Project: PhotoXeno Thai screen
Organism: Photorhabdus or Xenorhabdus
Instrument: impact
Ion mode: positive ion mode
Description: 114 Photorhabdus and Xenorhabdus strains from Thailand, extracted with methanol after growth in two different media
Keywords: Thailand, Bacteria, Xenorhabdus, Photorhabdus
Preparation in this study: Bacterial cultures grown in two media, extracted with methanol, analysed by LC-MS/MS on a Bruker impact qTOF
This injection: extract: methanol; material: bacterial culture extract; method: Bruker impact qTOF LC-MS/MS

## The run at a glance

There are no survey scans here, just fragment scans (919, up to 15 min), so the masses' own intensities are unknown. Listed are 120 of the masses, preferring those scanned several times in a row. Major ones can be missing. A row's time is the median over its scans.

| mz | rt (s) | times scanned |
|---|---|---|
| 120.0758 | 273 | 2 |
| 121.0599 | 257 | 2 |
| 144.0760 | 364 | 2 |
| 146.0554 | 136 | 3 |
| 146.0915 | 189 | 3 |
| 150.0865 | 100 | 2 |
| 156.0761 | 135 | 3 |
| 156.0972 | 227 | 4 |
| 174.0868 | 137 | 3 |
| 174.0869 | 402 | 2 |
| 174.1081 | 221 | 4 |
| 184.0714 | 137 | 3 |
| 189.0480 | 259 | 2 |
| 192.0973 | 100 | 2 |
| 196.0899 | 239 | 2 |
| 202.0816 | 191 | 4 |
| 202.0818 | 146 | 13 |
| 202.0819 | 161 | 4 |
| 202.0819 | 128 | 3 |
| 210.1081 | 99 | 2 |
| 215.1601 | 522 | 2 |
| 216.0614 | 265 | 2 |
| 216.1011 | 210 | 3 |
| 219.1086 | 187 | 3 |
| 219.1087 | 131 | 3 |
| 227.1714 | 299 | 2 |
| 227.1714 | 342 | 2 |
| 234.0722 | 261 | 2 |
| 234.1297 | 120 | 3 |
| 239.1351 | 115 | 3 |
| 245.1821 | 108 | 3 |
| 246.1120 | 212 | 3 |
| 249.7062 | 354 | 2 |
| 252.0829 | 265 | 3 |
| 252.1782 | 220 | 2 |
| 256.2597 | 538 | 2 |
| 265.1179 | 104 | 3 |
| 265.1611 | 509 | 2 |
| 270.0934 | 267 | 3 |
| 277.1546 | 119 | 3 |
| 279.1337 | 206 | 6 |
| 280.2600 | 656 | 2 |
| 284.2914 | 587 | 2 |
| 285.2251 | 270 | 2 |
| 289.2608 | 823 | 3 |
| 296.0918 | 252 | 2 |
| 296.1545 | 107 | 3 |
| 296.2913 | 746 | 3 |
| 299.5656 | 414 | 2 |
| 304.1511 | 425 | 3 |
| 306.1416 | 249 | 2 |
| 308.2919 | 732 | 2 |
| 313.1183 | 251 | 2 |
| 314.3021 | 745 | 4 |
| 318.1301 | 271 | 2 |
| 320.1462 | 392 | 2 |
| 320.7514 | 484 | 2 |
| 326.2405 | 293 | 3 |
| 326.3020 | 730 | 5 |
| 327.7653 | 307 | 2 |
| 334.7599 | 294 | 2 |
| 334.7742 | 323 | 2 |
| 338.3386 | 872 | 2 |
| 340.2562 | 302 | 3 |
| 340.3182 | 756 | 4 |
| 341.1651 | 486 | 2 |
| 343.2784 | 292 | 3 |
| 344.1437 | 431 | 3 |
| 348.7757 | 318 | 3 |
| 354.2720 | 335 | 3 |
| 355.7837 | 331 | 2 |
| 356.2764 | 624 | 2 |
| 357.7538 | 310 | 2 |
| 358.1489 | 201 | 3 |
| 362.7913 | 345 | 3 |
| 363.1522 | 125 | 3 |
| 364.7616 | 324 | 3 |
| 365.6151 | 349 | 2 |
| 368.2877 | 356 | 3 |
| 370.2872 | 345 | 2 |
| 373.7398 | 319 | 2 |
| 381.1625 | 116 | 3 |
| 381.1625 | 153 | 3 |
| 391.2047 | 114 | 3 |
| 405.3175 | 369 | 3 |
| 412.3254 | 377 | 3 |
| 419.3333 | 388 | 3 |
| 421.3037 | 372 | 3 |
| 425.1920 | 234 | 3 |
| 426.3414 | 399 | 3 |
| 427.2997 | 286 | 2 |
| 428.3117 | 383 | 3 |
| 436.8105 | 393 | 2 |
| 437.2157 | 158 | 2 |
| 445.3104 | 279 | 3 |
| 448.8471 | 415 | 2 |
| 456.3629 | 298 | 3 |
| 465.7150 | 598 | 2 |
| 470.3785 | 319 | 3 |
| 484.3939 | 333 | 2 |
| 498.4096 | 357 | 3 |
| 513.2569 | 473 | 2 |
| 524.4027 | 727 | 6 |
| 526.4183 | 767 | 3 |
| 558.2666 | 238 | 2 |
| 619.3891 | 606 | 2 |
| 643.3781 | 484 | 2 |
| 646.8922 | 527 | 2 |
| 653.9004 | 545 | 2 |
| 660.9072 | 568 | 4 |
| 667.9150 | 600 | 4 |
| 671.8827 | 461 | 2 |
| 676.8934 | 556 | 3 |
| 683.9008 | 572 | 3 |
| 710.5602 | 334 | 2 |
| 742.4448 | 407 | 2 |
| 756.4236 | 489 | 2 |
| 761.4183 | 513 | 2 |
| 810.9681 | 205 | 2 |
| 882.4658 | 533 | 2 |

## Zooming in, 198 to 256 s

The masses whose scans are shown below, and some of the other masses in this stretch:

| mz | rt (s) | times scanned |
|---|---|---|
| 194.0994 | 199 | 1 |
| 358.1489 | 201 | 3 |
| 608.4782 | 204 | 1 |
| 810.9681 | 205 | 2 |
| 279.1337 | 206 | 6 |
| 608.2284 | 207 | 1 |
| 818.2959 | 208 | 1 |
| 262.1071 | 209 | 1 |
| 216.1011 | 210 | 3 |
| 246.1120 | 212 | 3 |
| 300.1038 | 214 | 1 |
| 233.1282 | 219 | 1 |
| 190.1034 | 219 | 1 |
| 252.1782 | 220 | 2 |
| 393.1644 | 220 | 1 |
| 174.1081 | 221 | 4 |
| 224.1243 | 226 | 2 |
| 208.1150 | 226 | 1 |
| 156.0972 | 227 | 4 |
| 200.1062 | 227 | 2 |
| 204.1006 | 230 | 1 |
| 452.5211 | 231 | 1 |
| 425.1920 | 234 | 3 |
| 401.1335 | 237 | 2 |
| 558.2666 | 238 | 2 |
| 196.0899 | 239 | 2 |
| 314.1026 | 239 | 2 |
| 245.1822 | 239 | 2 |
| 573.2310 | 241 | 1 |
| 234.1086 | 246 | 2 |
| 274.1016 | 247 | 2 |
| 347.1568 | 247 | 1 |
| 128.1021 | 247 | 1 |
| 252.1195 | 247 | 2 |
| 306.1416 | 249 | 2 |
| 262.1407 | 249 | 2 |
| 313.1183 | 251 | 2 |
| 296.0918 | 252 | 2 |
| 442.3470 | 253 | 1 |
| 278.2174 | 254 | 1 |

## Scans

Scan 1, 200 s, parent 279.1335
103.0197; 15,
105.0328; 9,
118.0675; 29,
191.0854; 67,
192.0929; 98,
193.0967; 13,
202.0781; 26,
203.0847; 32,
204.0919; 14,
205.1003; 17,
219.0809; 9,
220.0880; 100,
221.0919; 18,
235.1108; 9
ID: Formula candidates: C11H23N2O4S+, score 0.35.

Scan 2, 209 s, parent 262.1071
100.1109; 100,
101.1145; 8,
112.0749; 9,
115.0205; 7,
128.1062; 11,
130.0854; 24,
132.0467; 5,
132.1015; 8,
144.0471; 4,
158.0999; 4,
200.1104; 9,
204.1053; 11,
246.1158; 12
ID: By mass alone: 100.1109 C6H14N+. Formula candidates: C11H20NO4S+, score 0.18.

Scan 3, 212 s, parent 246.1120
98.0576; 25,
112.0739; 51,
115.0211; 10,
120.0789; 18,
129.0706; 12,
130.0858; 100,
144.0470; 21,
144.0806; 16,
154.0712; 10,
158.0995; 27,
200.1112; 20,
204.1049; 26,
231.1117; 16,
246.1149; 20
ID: The ion is C14H16NO3+. A better scan would help confirm this. Confidence 0.91.
Peak formulas, by exact mass: 98.0576 C5H8NO+; 112.0739 C6H10NO+; 120.0789 C8H10N+; 129.0706 C10H9+; 130.0858 C6H12NO2+; 144.0806 C10H10N+

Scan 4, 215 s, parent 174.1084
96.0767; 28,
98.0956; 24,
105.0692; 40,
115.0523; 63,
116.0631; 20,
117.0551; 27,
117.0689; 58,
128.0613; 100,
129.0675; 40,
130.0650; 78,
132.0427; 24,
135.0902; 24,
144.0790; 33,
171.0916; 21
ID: Not annotated.

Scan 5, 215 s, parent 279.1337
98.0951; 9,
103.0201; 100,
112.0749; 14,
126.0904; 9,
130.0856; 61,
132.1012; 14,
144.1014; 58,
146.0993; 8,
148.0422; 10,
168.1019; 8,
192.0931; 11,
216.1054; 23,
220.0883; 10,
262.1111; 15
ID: Formula candidates: C11H23N2O4S+, score 0.63. Top candidate: [M+H]+ of C11H22N2O4S. Assuming C11H23N2O4S+: fragments: 262.1111 C11H20NO4S+, 216.1054 C10H18NO2S+, 168.1019 C9H14NO2+, 148.0422 C5H10NO2S+, 146.0993 C7H16NS+, 144.1014 C7H14NO2+, 132.1012 C6H14NO2+, 130.0856 C6H12NO2+, 126.0904 C7H12NO+, 112.0749 C6H10NO+, 103.0201 C4H7OS+, 98.0951 C6H12N+.

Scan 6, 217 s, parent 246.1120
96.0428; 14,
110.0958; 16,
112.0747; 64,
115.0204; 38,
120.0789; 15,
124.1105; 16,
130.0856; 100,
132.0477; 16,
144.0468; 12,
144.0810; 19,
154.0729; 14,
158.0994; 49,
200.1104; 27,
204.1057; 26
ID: The ion is C14H16NO3+. A better scan would help confirm this. Confidence 0.92.
Peak formulas, by exact mass: 96.0428 C5H6NO+; 110.0958 C7H12N+; 112.0747 C6H10NO+; 120.0789 C8H10N+; 130.0856 C6H12NO2+; 144.0810 C10H10N+

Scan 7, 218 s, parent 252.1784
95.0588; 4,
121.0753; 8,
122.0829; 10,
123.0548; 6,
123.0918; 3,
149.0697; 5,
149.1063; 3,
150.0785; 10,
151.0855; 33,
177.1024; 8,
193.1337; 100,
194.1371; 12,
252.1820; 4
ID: Unassigned.

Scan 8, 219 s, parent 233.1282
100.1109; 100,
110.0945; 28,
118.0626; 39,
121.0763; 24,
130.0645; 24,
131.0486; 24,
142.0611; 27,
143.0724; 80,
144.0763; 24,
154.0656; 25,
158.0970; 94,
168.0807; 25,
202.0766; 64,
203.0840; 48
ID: Tentative composition C13H17N2O2+. This ion alone may not settle the call.

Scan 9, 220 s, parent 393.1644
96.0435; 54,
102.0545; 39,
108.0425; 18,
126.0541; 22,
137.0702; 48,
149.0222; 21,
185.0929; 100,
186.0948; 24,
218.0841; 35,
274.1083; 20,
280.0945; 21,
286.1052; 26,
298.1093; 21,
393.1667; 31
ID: By mass alone: 102.0545 C4H8NO2+. Formula candidates: C16H29N2O7S+, score 0.18.

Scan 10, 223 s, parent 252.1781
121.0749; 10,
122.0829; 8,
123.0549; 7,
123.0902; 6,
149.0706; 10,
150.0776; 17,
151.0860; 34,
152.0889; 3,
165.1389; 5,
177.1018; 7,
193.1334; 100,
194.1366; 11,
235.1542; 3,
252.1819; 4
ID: Tentative composition C12H22N5O+. A better scan would help confirm this. Confidence 0.70.
Ranked candidates for C12H21N5O [M+H]+: CC(C)C1C(=O)C(CCCNC(=N)N)=NC=C1N (13%); CCC(C)c1ncc(CCCNC(=N)N)[nH]c1=O (in silico) (5%); Arglecin, CC(C)Cc1ncc(CCCNC(=N)N)[nH]c1=O (4%); none of these (78%)
Peak formulas, by exact mass: 121.0749 C7H9N2+; 123.0549 C6H7N2O+; 123.0902 C7H11N2+; 149.0706 C8H9N2O+; 150.0776 C6H8N5+; 151.0860 C8H11N2O+; 165.1389 C10H17N2+; 177.1018 C10H13N2O+; 193.1334 C11H17N2O+; 252.1819 C12H22N5O+ (precursor)

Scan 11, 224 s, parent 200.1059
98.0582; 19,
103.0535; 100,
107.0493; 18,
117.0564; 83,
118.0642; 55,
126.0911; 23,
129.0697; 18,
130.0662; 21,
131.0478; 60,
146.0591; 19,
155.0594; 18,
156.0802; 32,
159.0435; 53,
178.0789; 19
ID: C13H14NO+; most likely C13H13NO as [M+H]+. No structure assigned. Confidence 0.82.
Peak formulas, by exact mass: 98.0582 C5H8NO+; 103.0535 C8H7+; 107.0493 C7H7O+; 118.0642 C8H8N+; 129.0697 C10H9+; 130.0662 C9H8N+; 131.0478 C9H7O+; 146.0591 C9H8NO+; 156.0802 C11H10N+

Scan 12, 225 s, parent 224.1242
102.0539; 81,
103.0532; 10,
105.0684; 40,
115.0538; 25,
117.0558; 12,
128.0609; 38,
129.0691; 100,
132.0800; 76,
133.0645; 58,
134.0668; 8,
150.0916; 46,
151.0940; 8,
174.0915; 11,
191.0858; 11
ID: Tentative composition C12H18NO3+. A better scan would help confirm this. Confidence 0.66.
Peak formulas, by exact mass: 102.0539 C4H8NO2+; 103.0532 C8H7+; 105.0684 C8H9+; 115.0538 C9H7+; 129.0691 C10H9+; 132.0800 C9H10N+; 133.0645 C9H9O+; 150.0916 C9H12NO+; 174.0915 C11H12NO+

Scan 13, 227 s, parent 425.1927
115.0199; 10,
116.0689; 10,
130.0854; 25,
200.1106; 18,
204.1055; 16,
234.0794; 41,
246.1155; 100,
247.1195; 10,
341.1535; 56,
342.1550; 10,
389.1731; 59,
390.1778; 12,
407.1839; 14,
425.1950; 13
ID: Neutral losses: H2O to 407.1839, 2 H2O to 389.1731. By mass alone: 116.0689 C5H10NO2+.

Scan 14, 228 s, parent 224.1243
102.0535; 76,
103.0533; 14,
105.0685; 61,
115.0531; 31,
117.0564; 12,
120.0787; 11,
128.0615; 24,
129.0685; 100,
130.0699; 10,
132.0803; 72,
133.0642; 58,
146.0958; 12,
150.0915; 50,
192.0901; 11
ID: Tentative composition C12H18NO3+. A better scan would help confirm this. Confidence 0.74.
Peak formulas, by exact mass: 102.0535 C4H8NO2+; 103.0533 C8H7+; 105.0685 C8H9+; 115.0531 C9H7+; 120.0787 C8H10N+; 129.0685 C10H9+; 132.0803 C9H10N+; 133.0642 C9H9O+; 146.0958 C10H12N+; 150.0915 C9H12NO+

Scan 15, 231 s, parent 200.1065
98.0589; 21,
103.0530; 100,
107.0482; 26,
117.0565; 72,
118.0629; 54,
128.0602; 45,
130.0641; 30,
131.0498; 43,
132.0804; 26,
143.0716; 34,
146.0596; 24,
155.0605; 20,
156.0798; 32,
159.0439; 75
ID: Tentative composition C13H14NO+. Confidence 0.60.
Peak formulas, by exact mass: 98.0589 C5H8NO+; 103.0530 C8H7+; 107.0482 C7H7O+; 118.0629 C8H8N+; 130.0641 C9H8N+; 131.0498 C9H7O+; 132.0804 C9H10N+; 146.0596 C9H8NO+; 156.0798 C11H10N+

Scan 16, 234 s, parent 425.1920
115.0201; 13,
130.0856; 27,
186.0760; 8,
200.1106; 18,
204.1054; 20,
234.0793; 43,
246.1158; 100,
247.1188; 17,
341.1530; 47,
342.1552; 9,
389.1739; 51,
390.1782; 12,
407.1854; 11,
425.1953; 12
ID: Neutral losses: H2O to 407.1854, 2 H2O to 389.1739. Formula candidates: C17H33N2O8S+, score 0.10.

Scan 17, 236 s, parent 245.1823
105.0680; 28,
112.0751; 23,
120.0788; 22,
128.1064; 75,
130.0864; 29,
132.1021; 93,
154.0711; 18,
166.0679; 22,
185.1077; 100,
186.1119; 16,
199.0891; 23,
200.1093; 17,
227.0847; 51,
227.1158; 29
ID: Unassigned.

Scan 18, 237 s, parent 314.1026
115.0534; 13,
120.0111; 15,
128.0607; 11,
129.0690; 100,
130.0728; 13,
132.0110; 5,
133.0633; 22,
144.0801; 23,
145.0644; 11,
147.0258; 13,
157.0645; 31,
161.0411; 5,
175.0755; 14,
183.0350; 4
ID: Tentative composition C14H20NO5S+. Confidence 0.51.
Peak formulas, by exact mass: 115.0534 C9H7+; 120.0111 C3H6NO2S+; 129.0690 C10H9+; 132.0110 C4H6NO2S+; 133.0633 C9H9O+; 144.0801 C10H10N+; 145.0644 C10H9O+; 147.0258 C9H7S+; 157.0645 C11H9O+; 161.0411 C10H9S+; 175.0755 C11H11O2+

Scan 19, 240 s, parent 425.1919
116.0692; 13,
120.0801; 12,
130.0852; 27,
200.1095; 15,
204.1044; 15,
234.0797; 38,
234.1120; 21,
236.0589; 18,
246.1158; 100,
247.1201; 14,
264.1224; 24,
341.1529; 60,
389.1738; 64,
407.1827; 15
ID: Neutral losses: H2O to 407.1827, 2 H2O to 389.1738. By mass alone: 116.0692 C5H10NO2+. Formula candidates: C17H33N2O8S+, score 0.11.

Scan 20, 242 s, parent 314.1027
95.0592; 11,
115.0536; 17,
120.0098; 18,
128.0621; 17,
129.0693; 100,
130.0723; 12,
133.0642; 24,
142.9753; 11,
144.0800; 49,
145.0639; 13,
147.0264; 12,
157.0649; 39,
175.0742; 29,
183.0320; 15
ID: Tentative composition C14H20NO5S+. Confidence 0.51.
Peak formulas, by exact mass: 115.0536 C9H7+; 120.0098 C3H6NO2S+; 129.0693 C10H9+; 133.0642 C9H9O+; 144.0800 C10H10N+; 145.0639 C10H9O+; 157.0649 C11H9O+; 175.0742 C11H11O2+; 183.0320 C5H11O5S+

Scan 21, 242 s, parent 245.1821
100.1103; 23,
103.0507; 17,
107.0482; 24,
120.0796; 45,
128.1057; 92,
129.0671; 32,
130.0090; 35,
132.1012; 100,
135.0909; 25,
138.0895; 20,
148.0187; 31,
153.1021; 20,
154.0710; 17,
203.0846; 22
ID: By mass alone: 100.1103 C6H14N+.

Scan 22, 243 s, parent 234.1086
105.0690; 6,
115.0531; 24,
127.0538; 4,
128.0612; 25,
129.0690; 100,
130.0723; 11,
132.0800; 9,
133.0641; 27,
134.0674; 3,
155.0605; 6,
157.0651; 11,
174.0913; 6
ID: Tentative composition C13H16NO3+. A better scan would help confirm this. Confidence 0.59.
Peak formulas, by exact mass: 105.0690 C8H9+; 115.0531 C9H7+; 129.0690 C10H9+; 132.0800 C9H10N+; 133.0641 C9H9O+; 157.0651 C11H9O+; 174.0913 C11H12NO+

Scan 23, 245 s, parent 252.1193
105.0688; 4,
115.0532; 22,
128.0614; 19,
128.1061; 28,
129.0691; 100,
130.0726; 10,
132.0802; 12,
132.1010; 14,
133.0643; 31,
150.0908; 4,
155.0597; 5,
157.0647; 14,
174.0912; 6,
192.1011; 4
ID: Tentative composition C13H18NO4+. This ion alone may not settle the call. Confidence 0.68.
Peak formulas, by exact mass: 105.0688 C8H9+; 115.0532 C9H7+; 128.1061 C7H14NO+; 129.0691 C10H9+; 132.0802 C9H10N+; 132.1010 C6H14NO2+; 133.0643 C9H9O+; 150.0908 C9H12NO+; 157.0647 C11H9O+; 174.0912 C11H12NO+

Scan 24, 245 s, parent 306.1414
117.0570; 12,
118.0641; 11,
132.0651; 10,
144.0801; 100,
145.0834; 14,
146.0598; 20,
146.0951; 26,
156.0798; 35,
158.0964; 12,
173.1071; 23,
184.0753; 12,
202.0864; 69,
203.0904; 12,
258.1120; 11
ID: Tentative composition C15H20N3O4+. Confidence 0.56.
Ranked candidates for C15H19N3O4 [M+H]+: CC(c1c[nH]c2ccccc12)C(NC(=O)C(N)CO)C(=O)O (in silico) (12%); none of these (88%)
Peak formulas, by exact mass: 118.0641 C8H8N+; 132.0651 C5H10NO3+; 144.0801 C10H10N+; 146.0598 C9H8NO+; 146.0951 C10H12N+; 156.0798 C11H10N+; 158.0964 C11H12N+; 173.1071 C11H13N2+; 184.0753 C12H10NO+; 202.0864 C12H12NO2+

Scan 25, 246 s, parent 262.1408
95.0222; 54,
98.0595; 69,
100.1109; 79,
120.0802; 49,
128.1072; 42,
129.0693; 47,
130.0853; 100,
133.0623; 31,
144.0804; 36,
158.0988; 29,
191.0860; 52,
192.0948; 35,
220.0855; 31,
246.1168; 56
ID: Formula candidates: C15H20NO3+, score 0.55. Assuming C15H20NO3+: peaks explained: 191.0860 C15H11+, 144.0804 C10H10N+, 133.0623 C9H9O+, 130.0853 C6H12NO2+, 129.0693 C10H9+, 128.1072 C7H14NO+, 120.0802 C8H10N+, 100.1109 C6H14N+, 98.0595 C5H8NO+.

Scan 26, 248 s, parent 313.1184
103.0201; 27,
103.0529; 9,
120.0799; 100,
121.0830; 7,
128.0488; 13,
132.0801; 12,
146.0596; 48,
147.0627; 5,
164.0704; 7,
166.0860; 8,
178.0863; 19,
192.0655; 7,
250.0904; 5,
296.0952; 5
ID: C14H21N2O4S+; most likely C14H20N2O4S as [M+H]+. No structure assigned. Confidence 0.78.
Ranked candidates for C14H20N2O4S [M+H]+: CSCC(N)C(O)C(=O)NC(Cc1ccccc1)C(=O)O (in silico) (10%); none of these (90%)
Peak formulas, by exact mass: 103.0201 C4H7OS+; 103.0529 C8H7+; 120.0799 C8H10N+; 128.0488 C9H6N+; 132.0801 C9H10N+; 146.0596 C9H8NO+; 164.0704 C9H10NO2+; 166.0860 C9H12NO2+; 178.0863 C10H12NO2+; 250.0904 C13H16NO2S+; 296.0952 C14H18NO4S+

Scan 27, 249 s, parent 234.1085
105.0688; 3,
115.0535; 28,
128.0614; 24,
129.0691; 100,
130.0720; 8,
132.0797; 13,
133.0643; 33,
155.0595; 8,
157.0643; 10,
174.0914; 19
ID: Tentative composition C13H16NO3+. A better scan would help confirm this. Confidence 0.55.
Peak formulas, by exact mass: 115.0535 C9H7+; 129.0691 C10H9+; 132.0797 C9H10N+; 133.0643 C9H9O+; 157.0643 C11H9O+; 174.0914 C11H12NO+

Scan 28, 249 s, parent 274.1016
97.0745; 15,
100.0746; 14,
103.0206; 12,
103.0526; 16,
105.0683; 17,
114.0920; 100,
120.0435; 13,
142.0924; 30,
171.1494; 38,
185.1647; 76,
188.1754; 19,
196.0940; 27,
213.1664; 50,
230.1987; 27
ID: Tentative composition C13H17NNaO4+. This ion alone may not settle the call. Much of the strong signal is not assigned to this ion.

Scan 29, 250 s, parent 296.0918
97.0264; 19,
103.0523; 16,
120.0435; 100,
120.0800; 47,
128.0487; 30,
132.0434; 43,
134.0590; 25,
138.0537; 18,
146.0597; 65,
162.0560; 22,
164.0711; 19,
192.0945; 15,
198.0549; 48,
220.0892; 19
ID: Appears at about the same time as scan 26, and the two masses fit one molecule, C14H20N2O4S, as [M+H]+ there and [M+H-NH3]+ here. That would make the ion C14H18NO4S+.
Peak formulas, by exact mass: 97.0264 C5H5O2+; 103.0523 C8H7+; 120.0435 C7H6NO+; 120.0800 C8H10N+; 128.0487 C9H6N+; 132.0434 C8H6NO+; 134.0590 C8H8NO+; 138.0537 C7H8NO2+; 146.0597 C9H8NO+; 162.0560 C6H12NO2S+

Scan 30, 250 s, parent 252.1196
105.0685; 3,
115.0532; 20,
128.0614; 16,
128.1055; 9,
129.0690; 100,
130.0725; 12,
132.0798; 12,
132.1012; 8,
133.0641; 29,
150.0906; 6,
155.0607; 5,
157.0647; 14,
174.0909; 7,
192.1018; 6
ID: Tentative composition C13H18NO4+. This ion alone may not settle the call. Confidence 0.63.
Peak formulas, by exact mass: 115.0532 C9H7+; 128.1055 C7H14NO+; 129.0690 C10H9+; 132.0798 C9H10N+; 132.1012 C6H14NO2+; 133.0641 C9H9O+; 150.0906 C9H12NO+; 157.0647 C11H9O+; 174.0909 C11H12NO+; 192.1018 C11H14NO2+

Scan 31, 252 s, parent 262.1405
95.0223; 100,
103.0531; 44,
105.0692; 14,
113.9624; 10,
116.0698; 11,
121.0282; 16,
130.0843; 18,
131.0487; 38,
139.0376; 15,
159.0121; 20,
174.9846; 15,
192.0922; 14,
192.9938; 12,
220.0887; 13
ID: By mass alone: 116.0698 C5H10NO2+.

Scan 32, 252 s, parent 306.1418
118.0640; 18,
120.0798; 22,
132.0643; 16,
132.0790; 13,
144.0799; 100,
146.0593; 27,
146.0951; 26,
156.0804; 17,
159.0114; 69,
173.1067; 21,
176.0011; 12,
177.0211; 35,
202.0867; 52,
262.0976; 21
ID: Tentative composition C15H20N3O4+. Confidence 0.58.
Ranked candidates for C15H19N3O4 [M+H]+: Cn1cc(CC(N)C(=O)OCC(N)C(=O)O)c2ccccc21 (38%); none of these (62%)
Peak formulas, by exact mass: 118.0640 C8H8N+; 120.0798 C8H10N+; 132.0643 C5H10NO3+; 132.0790 C9H10N+; 144.0799 C10H10N+; 146.0593 C9H8NO+; 146.0951 C10H12N+; 156.0804 C11H10N+; 173.1067 C11H13N2+; 202.0867 C12H12NO2+

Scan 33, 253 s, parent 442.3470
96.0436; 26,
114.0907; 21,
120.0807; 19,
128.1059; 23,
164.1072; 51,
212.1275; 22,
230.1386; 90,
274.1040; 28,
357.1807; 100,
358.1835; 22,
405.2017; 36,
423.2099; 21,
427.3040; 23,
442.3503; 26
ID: No annotation.

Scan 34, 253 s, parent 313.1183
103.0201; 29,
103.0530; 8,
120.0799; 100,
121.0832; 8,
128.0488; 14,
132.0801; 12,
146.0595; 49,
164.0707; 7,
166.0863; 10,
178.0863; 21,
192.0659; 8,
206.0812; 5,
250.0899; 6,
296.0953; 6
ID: C14H21N2O4S+; most likely C14H20N2O4S as [M+H]+. No structure assigned. Confidence 0.78.
Ranked candidates for C14H20N2O4S [M+H]+: CSCC(N)C(O)C(=O)NC(Cc1ccccc1)C(=O)O (in silico) (10%); none of these (90%)
Peak formulas, by exact mass: 103.0201 C4H7OS+; 103.0530 C8H7+; 120.0799 C8H10N+; 128.0488 C9H6N+; 132.0801 C9H10N+; 146.0595 C9H8NO+; 164.0707 C9H10NO2+; 166.0863 C9H12NO2+; 178.0863 C10H12NO2+; 250.0899 C13H16NO2S+; 296.0953 C14H18NO4S+

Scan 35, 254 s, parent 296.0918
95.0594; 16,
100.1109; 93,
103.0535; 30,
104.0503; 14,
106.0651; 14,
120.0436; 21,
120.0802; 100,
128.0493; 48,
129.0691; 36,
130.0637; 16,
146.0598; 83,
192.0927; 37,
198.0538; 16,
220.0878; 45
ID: Appears at about the same time as scan 26, and the two masses fit one molecule, C14H20N2O4S, as [M+H]+ there and [M+H-NH3]+ here. So this ion is probably C14H18NO4S+.
Peak formulas, by exact mass: 100.1109 C6H14N+; 103.0535 C8H7+; 106.0651 C7H8N+; 120.0436 C7H6NO+; 120.0802 C8H10N+; 128.0493 C9H6N+; 129.0691 C10H9+; 130.0637 C9H8N+; 146.0598 C9H8NO+; 198.0538 C12H8NO2+

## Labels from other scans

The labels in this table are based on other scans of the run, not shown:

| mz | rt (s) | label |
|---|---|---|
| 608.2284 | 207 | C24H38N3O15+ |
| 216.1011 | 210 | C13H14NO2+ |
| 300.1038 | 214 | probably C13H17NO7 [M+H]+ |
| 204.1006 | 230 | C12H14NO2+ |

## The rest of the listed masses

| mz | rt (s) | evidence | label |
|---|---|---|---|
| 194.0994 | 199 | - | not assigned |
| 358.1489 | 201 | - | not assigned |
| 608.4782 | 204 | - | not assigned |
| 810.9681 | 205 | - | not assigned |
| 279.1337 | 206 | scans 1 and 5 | not assigned |
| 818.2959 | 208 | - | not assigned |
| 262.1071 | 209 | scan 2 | not assigned |
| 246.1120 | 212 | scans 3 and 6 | probably C14H16NO3+ |
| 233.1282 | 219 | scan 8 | tentatively C13H17N2O2+ |
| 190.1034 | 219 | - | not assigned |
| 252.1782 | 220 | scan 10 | tentatively C12H22N5O+ |
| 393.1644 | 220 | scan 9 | not assigned |
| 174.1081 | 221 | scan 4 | not assigned |
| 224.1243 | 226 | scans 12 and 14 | tentatively C12H18NO3+ |
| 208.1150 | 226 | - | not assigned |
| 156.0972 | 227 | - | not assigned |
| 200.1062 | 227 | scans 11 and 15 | probably C13H13NO [M+H]+ |
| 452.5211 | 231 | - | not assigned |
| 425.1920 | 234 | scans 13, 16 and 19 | not assigned |
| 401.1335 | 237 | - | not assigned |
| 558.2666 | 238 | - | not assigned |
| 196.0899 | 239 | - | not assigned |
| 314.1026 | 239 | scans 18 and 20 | tentatively C14H20NO5S+ |
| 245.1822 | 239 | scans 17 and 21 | not assigned |
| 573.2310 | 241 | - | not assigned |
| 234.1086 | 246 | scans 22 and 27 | tentatively C13H16NO3+ |
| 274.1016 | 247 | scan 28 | tentatively C13H17NNaO4+ (the spectrum may be mixed) |
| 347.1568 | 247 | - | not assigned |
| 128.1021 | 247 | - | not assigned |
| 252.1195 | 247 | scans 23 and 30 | tentatively C13H18NO4+ |
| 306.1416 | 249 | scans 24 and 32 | tentatively C15H20N3O4+ |
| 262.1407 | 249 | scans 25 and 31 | not assigned |
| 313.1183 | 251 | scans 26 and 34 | probably C14H20N2O4S [M+H]+ |
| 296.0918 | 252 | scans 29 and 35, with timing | probably [M+H-NH3]+ of the molecule that gives 313.1183 (C14H20N2O4S) |
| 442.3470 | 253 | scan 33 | not assigned |
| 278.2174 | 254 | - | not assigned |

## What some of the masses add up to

- At 251 s, 2 masses probably come from one molecule, C14H20N2O4S: 313.1183 [M+H]+ and 296.0918 [M+H-NH3]+.